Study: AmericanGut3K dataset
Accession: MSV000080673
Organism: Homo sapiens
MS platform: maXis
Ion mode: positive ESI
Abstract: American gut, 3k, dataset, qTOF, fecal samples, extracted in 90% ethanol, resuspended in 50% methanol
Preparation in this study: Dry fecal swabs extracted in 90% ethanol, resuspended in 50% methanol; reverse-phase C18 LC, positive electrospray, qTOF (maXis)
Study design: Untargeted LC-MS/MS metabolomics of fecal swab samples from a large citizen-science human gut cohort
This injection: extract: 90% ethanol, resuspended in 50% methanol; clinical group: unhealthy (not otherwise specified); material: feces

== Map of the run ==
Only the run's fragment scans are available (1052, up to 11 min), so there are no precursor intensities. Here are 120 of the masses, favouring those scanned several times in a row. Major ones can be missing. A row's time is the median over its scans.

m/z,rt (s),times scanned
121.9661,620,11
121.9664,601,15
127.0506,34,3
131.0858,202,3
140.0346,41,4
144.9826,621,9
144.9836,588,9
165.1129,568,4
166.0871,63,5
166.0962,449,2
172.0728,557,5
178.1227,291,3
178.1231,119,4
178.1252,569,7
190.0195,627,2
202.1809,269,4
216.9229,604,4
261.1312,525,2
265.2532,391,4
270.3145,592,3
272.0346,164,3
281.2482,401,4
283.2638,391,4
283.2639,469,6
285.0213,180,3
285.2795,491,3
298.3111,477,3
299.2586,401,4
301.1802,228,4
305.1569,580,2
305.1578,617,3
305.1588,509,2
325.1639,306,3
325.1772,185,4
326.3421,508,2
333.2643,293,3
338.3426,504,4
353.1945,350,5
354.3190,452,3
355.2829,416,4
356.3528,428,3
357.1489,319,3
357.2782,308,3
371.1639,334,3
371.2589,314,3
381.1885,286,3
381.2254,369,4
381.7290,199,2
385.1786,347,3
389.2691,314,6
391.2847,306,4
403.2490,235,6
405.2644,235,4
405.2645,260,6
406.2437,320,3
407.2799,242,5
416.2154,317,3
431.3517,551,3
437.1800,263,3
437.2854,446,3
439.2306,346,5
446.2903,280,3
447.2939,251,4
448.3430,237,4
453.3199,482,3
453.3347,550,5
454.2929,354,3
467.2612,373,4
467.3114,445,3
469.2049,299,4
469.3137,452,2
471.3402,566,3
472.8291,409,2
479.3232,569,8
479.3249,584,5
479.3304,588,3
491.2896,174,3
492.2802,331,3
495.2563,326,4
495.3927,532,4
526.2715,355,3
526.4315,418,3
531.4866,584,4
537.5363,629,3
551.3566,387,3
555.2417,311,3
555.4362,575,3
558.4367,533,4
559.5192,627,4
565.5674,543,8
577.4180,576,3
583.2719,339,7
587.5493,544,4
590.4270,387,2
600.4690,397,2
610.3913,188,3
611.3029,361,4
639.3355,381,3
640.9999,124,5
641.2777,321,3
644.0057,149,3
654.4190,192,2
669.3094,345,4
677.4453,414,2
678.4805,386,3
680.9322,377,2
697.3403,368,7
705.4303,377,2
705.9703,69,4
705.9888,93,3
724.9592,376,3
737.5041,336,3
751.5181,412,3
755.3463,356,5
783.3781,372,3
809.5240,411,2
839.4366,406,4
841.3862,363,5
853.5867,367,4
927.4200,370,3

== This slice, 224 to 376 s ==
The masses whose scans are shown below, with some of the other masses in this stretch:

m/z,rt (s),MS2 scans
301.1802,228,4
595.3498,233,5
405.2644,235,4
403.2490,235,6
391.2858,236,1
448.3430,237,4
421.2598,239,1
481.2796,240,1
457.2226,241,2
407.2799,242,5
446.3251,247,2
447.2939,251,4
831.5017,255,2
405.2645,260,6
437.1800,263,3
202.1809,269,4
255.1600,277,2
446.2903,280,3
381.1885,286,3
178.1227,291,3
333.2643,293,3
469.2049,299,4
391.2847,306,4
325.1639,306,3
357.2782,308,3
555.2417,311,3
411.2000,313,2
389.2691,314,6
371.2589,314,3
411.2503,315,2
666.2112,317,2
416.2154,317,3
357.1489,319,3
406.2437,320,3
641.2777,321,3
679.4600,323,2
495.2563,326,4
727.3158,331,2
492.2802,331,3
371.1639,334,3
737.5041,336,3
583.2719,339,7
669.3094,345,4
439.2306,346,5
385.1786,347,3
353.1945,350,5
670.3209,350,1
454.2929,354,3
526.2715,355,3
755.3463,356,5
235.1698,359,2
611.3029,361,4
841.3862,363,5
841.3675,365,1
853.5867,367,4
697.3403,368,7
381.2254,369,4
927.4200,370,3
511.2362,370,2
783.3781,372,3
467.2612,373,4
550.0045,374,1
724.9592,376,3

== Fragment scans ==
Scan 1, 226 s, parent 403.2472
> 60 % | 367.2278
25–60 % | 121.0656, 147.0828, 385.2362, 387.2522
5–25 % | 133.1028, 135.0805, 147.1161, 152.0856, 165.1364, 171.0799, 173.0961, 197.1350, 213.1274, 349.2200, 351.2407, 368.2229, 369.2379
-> Composition C24H35O5+; not identified further.

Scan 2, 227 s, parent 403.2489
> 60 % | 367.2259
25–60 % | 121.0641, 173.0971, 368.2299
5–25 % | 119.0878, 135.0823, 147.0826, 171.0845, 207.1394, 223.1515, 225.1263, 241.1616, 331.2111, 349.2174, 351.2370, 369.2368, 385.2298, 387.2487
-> Tentative composition C24H35O5+. A better scan would help confirm this.

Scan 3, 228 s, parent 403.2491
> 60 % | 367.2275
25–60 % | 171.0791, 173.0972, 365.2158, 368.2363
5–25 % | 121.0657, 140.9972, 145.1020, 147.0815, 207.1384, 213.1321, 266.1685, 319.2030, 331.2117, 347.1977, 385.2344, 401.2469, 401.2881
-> Neutral losses: 2 H2O to 367.2275.

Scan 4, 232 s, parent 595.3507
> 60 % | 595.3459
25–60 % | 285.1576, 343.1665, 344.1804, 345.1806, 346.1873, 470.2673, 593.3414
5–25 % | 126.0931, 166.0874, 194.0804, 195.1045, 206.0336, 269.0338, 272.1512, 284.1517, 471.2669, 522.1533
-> C33H47N4O6+; most likely C33H46N4O6 as [M+H]+. No structure assigned. A better scan would help confirm this.
Peak formulas, by exact mass:
595.3459 C33H47N4O6+ precursor
470.2673 C31H36NO3+
346.1873 C19H26N2O4+•
345.1806 C19H25N2O4+
344.1804 C15H26N3O6+
285.1576 C17H21N2O2+
284.1517 C17H20N2O2+•
272.1512 C16H20N2O2+•
195.1045 C14H13N+•
194.0804 C10H12NO3+

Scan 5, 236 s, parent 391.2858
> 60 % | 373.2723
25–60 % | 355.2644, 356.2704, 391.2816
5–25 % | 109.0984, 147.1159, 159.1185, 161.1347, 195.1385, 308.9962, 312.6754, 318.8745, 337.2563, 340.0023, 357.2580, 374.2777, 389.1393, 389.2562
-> C24H39O4+; most likely C24H38O4 as [M+H]+. No structure assigned.
Peak formulas, by exact mass:
391.2816 C24H39O4+ precursor
373.2723 C24H37O3+ loss of H2O
356.2704 C24H36O2+•
355.2644 C24H35O2+ loss of 2 H2O
195.1385 C12H19O2+
147.1159 C11H15+

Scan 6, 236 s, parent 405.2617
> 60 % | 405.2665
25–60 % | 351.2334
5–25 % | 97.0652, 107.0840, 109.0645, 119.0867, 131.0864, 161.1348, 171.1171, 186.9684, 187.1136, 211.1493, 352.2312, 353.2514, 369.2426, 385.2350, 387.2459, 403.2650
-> Fragments with one fitting formula: 171.1171 C13H15+, 97.0652 C6H9O+.

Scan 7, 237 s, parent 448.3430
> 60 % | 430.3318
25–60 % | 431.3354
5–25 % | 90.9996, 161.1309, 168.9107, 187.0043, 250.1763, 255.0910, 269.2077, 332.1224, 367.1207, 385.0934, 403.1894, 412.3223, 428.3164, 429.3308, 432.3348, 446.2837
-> Composition C27H46NO4+; not identified further.
Peak formulas, by exact mass:
430.3318 C27H44NO3+ loss of H2O
412.3223 C27H42NO2+ loss of 2 H2O

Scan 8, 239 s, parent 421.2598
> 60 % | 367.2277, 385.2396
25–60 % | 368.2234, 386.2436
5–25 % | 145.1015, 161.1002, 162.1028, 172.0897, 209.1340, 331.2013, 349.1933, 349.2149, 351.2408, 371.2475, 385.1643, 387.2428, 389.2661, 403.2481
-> C24H37O6+; most likely C24H36O6 as [M+H]+. No structure assigned.

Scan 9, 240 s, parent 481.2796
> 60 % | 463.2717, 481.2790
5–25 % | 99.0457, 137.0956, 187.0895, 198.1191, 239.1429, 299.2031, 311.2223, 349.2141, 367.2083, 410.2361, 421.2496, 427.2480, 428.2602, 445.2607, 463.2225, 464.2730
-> Neutral losses: 3 H2O to 427.2480.

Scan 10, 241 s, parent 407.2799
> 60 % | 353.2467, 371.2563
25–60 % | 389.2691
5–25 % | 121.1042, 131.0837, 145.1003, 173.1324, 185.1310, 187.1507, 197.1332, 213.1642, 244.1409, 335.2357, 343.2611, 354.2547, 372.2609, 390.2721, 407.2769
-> Composition C24H39O5+; not identified further.
Peak formulas, by exact mass:
407.2769 C24H39O5+ precursor
389.2691 C24H37O4+ loss of H2O
371.2563 C24H35O3+ loss of 2 H2O
353.2467 C24H33O2+ loss of 3 H2O
343.2611 C23H35O2+ loss of CH2O2 + H2O
335.2357 C24H31O+
213.1642 C16H21+
197.1332 C15H17+
185.1310 C14H17+
173.1324 C13H17+
145.1003 C11H13+

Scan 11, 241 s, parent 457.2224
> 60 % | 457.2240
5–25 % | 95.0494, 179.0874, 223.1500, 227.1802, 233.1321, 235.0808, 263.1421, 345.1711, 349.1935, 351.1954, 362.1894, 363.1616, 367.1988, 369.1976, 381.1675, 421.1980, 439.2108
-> Tentative composition C26H33O7+.

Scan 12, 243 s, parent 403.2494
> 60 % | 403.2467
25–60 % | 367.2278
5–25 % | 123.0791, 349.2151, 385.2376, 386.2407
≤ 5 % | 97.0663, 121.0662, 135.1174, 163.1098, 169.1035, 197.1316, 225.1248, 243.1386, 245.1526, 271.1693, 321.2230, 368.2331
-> Elutes with scan 8, and together they fit one molecule, C24H36O6, as [M+H]+ there and [M+H-H2O]+ here. So this ion is probably C24H35O5+.
Peak formulas, by exact mass:
403.2467 C24H35O5+ precursor
385.2376 C24H33O4+ loss of H2O
367.2278 C24H31O3+ loss of 2 H2O
349.2151 C24H29O2+ loss of 3 H2O
271.1693 C18H23O2+
245.1526 C16H21O2+
243.1386 C16H19O2+
197.1316 C15H17+
135.1174 C10H15+

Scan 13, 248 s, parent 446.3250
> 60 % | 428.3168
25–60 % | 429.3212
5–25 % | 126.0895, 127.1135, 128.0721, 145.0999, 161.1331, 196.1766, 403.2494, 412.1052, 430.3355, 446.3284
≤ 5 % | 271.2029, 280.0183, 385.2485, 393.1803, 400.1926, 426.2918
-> Tentative composition C27H44NO4+.
Peak formulas, by exact mass:
446.3284 C27H44NO4+ precursor
428.3168 C27H42NO3+ loss of H2O
161.1331 C12H17+
145.0999 C11H13+

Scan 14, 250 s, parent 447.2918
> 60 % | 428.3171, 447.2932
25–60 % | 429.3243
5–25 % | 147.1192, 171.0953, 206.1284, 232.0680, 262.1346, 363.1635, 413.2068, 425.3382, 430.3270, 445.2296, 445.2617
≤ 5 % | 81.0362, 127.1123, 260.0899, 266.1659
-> Tentative composition C21H44NaO8+. This ion alone may not settle the call. Much of the strong signal is not assigned to this ion.

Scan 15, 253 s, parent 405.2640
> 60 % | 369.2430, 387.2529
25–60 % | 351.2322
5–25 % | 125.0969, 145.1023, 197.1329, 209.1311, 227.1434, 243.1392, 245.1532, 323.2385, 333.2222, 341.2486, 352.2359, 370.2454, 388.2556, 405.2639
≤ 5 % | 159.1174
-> Formula C24H36O5, ion [M+H]+. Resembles 3a-7,12-diketo-cholanic-acid (CC(CCC(=O)O)C1CCC2C3C(=O)CC4CC(O)CCC4(C)C3CC(=O)C12C) but not peak for peak; possibly an isomer. Ambiguous: CC(CCC(=O)O)C1CCC2C3C(=O)C(=O)C4CC(O)CCC4(C)C3CCC12C fits too.
Peak formulas, by exact mass:
405.2639 C24H37O5+ precursor
387.2529 C24H35O4+ loss of H2O
369.2430 C24H33O3+ loss of 2 H2O
351.2322 C24H31O2+ loss of 3 H2O
341.2486 C23H33O2+ loss of CH2O2 + H2O
333.2222 C24H29O+
197.1329 C15H17+

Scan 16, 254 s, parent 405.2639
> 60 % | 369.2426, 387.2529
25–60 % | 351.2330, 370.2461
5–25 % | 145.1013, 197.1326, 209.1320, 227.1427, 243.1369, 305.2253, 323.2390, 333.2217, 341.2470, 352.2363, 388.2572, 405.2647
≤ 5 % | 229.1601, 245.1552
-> Formula C24H36O5, ion [M+H]+. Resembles 3a-7,12-diketo-cholanic-acid (CC(CCC(=O)O)C1CCC2C3C(=O)CC4CC(O)CCC4(C)C3CC(=O)C12C) but not peak for peak; possibly an isomer. The isomer CC(CCC(=O)O)C1CCC2C3C(=O)C(=O)C4CC(O)CCC4(C)C3CCC12C fits about as well.
Peak formulas, by exact mass:
405.2647 C24H37O5+ precursor
387.2529 C24H35O4+ loss of H2O
369.2426 C24H33O3+ loss of 2 H2O
351.2330 C24H31O2+ loss of 3 H2O
341.2470 C23H33O2+ loss of CH2O2 + H2O
333.2217 C24H29O+
305.2253 C23H29+
243.1369 C16H19O2+
197.1326 C15H17+

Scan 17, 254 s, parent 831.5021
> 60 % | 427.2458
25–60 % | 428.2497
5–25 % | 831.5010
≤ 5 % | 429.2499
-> Composition C48H72NaO10+; not identified further.

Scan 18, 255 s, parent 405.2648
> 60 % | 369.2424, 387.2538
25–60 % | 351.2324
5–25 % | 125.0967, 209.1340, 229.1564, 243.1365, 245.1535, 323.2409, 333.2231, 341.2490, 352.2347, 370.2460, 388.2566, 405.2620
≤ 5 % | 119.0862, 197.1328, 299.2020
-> C24H36O5, [M+H]+: 3a-7,12-diketo-cholanic-acid or an isomer (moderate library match). CC(CCC(=O)O)C1CCC2C3C(=O)CC4CC(O)CCC4(C)C3CC(=O)C12C Alternative with the same formula: CC(CCC(=O)O)C1CCC2C3C(=O)C(=O)C4CC(O)CCC4(C)C3CCC12C.
Peak formulas, by exact mass:
405.2620 C24H37O5+ precursor
387.2538 C24H35O4+ loss of H2O
369.2424 C24H33O3+ loss of 2 H2O
351.2324 C24H31O2+ loss of 3 H2O
341.2490 C23H33O2+ loss of CH2O2 + H2O
243.1365 C16H19O2+
197.1328 C15H17+

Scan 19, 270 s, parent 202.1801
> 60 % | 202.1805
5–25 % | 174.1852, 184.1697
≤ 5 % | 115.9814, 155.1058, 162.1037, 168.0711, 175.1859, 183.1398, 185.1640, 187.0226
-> C11H24NO2+; most likely C11H23NO2 as [M+H]+. No structure assigned.
Chance of each structure for C11H23NO2 [M+H]+:
11-aminoundecanoicacid, NCCCCCCCCCCC(=O)O 0.34
something else 0.66
Peak formulas, by exact mass:
202.1805 C11H24NO2+ precursor
184.1697 C11H22NO+ loss of H2O
174.1852 C10H24NO+ loss of CO

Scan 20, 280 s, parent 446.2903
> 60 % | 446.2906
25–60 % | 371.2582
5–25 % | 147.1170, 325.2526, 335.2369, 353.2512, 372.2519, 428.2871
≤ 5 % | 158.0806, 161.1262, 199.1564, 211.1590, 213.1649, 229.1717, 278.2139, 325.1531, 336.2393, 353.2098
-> Composition C26H40NO5+; not identified further.
Peak formulas, by exact mass:
446.2906 C26H40NO5+ precursor
372.2519 C23H34NO3+ loss of C3H6O2
371.2582 C24H35O3+ loss of C2H5NO2
353.2098 C23H29O3+
335.2369 C24H31O+
325.2526 C23H33O+
158.0806 C7H12NO3+
147.1170 C11H15+

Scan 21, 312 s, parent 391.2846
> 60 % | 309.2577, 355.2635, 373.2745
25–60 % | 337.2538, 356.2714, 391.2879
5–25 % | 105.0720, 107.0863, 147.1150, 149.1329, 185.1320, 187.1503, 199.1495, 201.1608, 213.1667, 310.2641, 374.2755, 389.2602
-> Formula C24H38O4, ion [M+H]+. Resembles 12-Ketolithocholic acid (CC(CCC(=O)O)C1CCC2C3CCC4CC(O)CCC4(C)C3CC(=O)C12C) but not peak for peak; possibly an isomer.
Peak formulas, by exact mass:
391.2879 C24H39O4+ precursor
373.2745 C24H37O3+ loss of H2O
356.2714 C24H36O2+•
355.2635 C24H35O2+ loss of 2 H2O
337.2538 C24H33O+ loss of 3 H2O
309.2577 C23H33+
149.1329 C11H17+

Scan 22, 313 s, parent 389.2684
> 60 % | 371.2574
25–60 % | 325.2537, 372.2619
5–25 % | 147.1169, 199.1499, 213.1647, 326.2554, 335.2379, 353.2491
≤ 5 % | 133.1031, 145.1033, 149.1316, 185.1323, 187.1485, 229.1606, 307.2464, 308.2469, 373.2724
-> Composition C24H37O4+; not identified further. Class: Steroids and steroid derivatives.
Peak formulas, by exact mass:
371.2574 C24H35O3+ loss of H2O
335.2379 C24H31O+ loss of 3 H2O
325.2537 C23H33O+ loss of CH2O2 + H2O
213.1647 C16H21+
185.1323 C14H17+
147.1169 C11H15+

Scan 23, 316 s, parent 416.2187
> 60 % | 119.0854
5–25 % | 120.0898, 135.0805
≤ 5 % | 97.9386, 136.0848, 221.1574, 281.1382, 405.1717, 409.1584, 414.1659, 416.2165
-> Formula candidates: C22H30N3O5+ 0.11. Fragments with one fitting formula: 135.0805 C9H11O+, 119.0854 C9H11+.

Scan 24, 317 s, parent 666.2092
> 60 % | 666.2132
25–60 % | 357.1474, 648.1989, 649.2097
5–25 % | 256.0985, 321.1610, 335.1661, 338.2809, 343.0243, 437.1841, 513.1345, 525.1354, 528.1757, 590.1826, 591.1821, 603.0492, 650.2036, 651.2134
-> Formula candidates: C22H41N3O18P+ 0.20. Neutral losses: H2O to 648.1989.

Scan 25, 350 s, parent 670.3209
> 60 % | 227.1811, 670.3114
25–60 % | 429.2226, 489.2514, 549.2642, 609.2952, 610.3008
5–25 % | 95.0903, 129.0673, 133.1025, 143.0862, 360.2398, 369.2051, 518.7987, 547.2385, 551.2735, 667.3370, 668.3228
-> Fragments with one fitting formula: 143.0862 C11H11+.

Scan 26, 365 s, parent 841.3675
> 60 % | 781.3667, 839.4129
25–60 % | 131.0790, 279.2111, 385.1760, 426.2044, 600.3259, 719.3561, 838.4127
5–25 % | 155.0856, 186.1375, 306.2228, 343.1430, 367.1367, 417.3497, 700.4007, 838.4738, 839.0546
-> Fragments with one fitting formula: 155.0856 C12H11+.

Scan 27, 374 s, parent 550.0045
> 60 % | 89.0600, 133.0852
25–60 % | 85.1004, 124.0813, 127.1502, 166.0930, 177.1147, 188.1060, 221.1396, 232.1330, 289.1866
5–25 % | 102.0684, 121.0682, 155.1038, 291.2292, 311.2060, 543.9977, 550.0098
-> Fragments with one fitting formula: 89.0600 C4H9O2+, 85.1004 C6H13+.

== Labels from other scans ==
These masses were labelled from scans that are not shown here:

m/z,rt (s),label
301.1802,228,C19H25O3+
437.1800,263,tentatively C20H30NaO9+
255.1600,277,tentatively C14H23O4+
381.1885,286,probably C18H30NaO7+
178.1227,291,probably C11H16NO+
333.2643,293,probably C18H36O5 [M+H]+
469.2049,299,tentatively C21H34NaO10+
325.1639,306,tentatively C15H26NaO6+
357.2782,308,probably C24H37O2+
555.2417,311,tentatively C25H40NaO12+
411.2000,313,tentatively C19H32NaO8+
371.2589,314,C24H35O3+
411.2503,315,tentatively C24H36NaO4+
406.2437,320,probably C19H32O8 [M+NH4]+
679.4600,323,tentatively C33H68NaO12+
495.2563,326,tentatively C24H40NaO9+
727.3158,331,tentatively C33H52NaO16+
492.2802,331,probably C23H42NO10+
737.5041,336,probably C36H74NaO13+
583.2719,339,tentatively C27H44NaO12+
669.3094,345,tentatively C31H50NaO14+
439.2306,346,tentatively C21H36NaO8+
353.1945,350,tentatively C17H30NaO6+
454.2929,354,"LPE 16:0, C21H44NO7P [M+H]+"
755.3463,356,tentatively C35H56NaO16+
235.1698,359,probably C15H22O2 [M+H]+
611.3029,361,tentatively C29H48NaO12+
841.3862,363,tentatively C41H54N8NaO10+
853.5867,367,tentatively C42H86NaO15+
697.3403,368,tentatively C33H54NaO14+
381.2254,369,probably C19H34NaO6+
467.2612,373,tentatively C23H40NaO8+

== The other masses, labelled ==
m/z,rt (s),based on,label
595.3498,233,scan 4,probably C33H46N4O6 [M+H]+
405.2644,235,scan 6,not assigned
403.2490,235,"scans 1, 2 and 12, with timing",probably [M+H-H2O]+ of the molecule that gives 421.2598 (C24H36O6)
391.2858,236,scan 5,probably C24H38O4 [M+H]+
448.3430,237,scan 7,C27H46NO4+
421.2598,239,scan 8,probably C24H36O6 [M+H]+
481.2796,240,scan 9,not assigned
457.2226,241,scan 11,tentatively C26H33O7+
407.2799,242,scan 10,C24H39O5+
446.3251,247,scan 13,tentatively C27H44NO4+
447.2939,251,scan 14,tentatively C21H44NaO8+ (the spectrum may be mixed)
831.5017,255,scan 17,C48H72NaO10+
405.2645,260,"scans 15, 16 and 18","tentatively 3a-7,12-diketo-cholanic-acid or an isomer, C24H36O5 [M+H]+"
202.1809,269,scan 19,probably C11H23NO2 [M+H]+
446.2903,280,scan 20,C26H40NO5+
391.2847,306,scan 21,"tentatively 12-Ketolithocholic acid or an isomer, C24H38O4 [M+H]+"
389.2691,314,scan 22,C24H37O4+
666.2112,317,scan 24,not assigned
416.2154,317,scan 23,not assigned
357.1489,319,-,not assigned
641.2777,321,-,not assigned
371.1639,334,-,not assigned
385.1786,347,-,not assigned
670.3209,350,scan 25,not assigned
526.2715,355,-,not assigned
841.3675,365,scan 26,not assigned
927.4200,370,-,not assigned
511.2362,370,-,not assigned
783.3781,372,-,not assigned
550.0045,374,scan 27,not assigned
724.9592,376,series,"probably a PEG-type polymer or detergent, one of a series with steps of C2H4O"

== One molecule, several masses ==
- At 239 s, 2 masses probably come from one molecule, C24H36O6: 421.2598 [M+H]+ and 403.2490 [M+H-H2O]+.